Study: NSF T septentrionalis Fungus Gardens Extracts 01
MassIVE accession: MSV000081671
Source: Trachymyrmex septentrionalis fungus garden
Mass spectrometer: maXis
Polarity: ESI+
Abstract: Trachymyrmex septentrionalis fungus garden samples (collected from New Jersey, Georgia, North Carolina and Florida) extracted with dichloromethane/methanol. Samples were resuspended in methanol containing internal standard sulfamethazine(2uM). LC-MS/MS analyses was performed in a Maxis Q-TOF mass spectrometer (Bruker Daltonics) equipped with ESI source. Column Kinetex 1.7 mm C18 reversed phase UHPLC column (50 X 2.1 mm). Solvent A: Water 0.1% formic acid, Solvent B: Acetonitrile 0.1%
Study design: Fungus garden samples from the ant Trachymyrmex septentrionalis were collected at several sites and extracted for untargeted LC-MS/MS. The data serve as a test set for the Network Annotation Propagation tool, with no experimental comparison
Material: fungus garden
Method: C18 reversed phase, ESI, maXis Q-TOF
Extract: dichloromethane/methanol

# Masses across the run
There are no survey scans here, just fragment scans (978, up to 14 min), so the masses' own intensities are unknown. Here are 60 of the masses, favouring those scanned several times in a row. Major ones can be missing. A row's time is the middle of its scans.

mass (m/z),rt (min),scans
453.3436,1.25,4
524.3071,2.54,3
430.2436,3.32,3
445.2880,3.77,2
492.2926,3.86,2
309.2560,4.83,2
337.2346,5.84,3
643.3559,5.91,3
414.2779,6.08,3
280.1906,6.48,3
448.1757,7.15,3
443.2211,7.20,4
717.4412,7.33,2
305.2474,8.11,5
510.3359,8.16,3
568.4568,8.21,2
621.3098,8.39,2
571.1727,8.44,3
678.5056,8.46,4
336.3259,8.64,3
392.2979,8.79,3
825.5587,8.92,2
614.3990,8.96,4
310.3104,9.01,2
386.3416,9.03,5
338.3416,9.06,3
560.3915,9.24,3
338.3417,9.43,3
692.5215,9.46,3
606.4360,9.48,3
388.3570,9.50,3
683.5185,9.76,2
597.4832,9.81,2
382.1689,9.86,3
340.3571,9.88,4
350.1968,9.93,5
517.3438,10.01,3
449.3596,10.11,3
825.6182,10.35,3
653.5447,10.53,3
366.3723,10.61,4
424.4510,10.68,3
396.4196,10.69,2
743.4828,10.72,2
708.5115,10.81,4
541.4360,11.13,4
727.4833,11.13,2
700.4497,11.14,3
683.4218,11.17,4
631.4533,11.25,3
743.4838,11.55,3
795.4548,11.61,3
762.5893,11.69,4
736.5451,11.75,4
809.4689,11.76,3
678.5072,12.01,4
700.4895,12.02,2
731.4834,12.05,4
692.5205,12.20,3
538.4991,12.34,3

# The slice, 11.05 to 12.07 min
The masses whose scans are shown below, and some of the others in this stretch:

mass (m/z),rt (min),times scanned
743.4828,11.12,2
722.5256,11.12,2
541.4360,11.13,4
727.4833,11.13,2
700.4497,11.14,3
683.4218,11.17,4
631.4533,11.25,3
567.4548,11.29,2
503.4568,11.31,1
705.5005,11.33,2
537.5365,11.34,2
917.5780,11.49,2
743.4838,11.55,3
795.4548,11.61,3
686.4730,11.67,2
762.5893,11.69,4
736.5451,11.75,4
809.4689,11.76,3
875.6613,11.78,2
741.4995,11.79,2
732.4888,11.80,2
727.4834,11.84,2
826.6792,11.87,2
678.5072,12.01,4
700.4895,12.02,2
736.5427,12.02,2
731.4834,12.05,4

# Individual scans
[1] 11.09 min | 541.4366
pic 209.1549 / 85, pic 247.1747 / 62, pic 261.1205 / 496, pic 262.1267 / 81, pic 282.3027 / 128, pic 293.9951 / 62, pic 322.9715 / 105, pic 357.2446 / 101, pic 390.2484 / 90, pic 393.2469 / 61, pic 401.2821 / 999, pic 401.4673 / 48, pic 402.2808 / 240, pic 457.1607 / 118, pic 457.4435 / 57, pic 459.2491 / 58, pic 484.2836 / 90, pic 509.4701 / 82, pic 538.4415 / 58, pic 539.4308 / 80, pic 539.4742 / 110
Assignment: Best ion formula, uncertain: C30H63NaO4P+. This scan alone may not settle the call.

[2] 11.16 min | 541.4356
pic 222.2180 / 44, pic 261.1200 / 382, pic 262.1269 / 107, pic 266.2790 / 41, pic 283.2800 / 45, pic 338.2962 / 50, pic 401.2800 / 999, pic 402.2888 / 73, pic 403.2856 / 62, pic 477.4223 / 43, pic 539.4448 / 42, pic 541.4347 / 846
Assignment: Best ion formula, uncertain: C30H63NaO4P+. This scan alone may not settle the call. Confidence 0.69.
Annotated peaks: 541.4347 precursor; 401.2800 C20H43NaO4P+

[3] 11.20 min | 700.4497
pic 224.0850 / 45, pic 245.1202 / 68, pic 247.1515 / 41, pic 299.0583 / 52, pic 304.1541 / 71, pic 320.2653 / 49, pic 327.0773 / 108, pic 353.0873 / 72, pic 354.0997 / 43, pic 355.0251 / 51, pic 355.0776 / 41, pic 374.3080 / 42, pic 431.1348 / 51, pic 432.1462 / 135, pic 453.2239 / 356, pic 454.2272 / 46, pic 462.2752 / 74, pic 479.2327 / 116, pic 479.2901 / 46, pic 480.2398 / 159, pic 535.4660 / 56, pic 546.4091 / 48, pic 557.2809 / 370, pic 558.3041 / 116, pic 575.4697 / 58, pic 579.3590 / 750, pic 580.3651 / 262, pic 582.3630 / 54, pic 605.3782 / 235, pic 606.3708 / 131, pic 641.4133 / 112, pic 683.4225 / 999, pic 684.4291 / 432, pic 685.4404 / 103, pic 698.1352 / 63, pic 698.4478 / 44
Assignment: Mass differences fit NH3 to 683.4225. No confident formula. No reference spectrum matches.

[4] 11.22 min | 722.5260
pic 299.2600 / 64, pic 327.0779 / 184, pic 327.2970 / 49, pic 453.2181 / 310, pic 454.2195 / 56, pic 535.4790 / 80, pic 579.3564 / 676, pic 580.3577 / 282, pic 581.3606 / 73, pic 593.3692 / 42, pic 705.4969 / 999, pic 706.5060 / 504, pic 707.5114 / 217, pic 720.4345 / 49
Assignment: Best ion formula, uncertain: C45H73NO4P+. This ion alone may not settle the call. Confidence 0.54.
Annotated peaks: 706.5060 C45H71O4P+•; 705.4969 C45H70O4P+; 579.3564 C36H52O4P+; 453.2181 C27H34O4P+; 327.0779 C18H16O4P+

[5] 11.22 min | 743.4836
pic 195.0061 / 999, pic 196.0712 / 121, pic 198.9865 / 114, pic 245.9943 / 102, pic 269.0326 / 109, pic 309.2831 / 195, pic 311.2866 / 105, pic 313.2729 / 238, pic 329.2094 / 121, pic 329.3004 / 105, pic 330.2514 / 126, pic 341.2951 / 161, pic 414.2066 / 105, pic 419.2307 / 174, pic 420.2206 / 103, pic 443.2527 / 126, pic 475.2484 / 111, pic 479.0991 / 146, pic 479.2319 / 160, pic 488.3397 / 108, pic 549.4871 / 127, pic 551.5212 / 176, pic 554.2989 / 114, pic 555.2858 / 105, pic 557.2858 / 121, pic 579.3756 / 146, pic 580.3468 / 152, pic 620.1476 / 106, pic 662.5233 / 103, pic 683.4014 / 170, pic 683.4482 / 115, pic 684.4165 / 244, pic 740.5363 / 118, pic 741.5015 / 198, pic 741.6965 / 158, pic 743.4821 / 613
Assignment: Likely formula C38H73O10P ([M+Na]+, ion C38H73NaO10P+). Confidence 0.74.
Annotated peaks: 743.4821 precursor; 579.3756 C31H57NaO6P+; 557.2858 C26H47NaO9P+; 443.2527 C21H41NaO6P+; 313.2729 C19H37O3+; 195.0061 C5H8O6P+

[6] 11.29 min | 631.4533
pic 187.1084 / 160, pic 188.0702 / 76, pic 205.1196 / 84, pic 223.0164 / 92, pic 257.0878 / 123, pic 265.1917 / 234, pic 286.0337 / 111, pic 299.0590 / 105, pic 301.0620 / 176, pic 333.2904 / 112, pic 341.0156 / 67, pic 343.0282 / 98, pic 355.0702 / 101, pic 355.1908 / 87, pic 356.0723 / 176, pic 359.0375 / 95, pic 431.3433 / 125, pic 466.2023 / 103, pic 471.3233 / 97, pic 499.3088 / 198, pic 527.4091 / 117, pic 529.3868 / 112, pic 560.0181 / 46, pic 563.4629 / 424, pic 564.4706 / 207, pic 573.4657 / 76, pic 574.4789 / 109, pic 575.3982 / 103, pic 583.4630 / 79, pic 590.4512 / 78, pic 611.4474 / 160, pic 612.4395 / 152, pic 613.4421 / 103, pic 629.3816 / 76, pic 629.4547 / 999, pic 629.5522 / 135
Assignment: Mass differences fit H2O to 613.4421, HF to 611.4474. No confident formula. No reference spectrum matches.

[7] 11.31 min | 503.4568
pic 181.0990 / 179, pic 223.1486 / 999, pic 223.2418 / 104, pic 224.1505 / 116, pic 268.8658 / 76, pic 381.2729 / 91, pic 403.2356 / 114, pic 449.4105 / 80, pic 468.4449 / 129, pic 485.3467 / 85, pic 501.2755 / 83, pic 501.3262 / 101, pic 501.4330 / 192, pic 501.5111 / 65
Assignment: Candidate ion formulas, none certain: C32H59N2O2+, score 0.28. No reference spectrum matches.

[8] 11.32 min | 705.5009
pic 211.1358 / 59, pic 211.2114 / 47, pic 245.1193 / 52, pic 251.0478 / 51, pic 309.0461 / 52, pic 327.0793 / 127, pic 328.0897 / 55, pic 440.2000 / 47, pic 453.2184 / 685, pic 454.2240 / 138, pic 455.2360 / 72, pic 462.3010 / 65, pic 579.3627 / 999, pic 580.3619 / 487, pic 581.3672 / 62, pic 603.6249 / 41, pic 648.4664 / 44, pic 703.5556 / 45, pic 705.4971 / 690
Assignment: Best ion formula, uncertain: C45H70O4P+. This scan alone may not settle the call.

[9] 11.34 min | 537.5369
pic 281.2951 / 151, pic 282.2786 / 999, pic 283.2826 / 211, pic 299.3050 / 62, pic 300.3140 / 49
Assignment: [M+H]+ of C34H68N2O2; a weak lead is N-[2-(hexadecanoylamino)ethyl]hexadecanamide, CCCCCCCCCCCCCCCC(=O)NCCNC(=O)CCCCCCCCCCCCCCC or something close to it. Confidence 0.67.
Annotated peaks: 299.3050 C18H39N2O+; 282.2786 C18H36NO+; 281.2951 C18H37N2+

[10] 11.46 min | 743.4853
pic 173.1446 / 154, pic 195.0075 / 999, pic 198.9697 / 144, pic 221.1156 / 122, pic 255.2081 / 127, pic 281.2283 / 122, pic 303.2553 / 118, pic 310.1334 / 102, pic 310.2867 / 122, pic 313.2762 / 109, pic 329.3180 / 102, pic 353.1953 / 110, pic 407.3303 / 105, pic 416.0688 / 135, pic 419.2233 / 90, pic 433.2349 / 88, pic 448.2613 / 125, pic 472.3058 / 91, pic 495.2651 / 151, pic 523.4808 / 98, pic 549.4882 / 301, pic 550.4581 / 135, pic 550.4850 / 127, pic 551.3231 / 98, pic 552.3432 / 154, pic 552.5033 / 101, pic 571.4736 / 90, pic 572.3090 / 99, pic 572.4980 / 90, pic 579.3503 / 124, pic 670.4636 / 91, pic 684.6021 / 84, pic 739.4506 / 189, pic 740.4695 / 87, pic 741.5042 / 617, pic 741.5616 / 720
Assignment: Best ion formula, uncertain: C38H73NaO10P+.
Annotated peaks: 571.4736 C37H63O4+; 549.4882 C35H65O4+; 433.2349 C21H38O7P+; 407.3303 C29H43O+; 353.1953 C19H29O6+; 221.1156 C11H18NaO3+

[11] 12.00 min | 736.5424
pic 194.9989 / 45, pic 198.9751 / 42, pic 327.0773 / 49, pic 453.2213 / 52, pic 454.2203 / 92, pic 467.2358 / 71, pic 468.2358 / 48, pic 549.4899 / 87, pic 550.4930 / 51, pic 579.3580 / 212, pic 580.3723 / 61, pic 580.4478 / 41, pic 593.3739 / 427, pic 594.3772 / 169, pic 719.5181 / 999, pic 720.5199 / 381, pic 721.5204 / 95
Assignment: Mass differences fit NH3 to 719.5181. Candidate ion formulas, none certain: C46H75NO4P+, score 0.14. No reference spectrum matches.

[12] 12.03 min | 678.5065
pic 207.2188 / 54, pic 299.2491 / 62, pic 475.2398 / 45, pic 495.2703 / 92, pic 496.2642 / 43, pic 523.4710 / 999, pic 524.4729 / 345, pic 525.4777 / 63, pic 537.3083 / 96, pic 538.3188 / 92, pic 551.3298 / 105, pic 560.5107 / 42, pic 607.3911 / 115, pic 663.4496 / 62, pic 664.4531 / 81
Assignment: Ion formula C36H73NO8P+; adduct and structure open. Confidence 0.98.
Annotated peaks: 523.4710 C33H63O4+

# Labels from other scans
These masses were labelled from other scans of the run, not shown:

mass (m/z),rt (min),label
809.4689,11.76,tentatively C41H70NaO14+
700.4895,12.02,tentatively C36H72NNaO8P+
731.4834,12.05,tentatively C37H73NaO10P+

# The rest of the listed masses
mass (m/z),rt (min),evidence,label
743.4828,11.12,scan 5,probably C38H73O10P [M+Na]+
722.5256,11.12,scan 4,tentatively C45H73NO4P+
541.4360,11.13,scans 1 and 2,tentatively C30H63NaO4P+
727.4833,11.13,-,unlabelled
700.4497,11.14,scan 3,unlabelled
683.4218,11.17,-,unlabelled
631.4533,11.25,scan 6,unlabelled
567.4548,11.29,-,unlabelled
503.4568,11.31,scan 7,unlabelled
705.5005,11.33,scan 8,tentatively C45H70O4P+
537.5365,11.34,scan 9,"tentatively N-[2-(hexadecanoylamino)ethyl]hexadecanamide or an isomer, C34H68N2O2 [M+H]+, usually a lab contaminant"
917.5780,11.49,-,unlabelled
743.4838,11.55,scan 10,tentatively C38H73NaO10P+
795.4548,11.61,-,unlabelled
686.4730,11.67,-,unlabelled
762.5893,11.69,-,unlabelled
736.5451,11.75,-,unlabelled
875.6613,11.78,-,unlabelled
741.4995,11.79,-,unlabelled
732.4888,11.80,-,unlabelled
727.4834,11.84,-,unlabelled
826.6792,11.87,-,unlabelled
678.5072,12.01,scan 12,C36H73NO8P+
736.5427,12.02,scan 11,unlabelled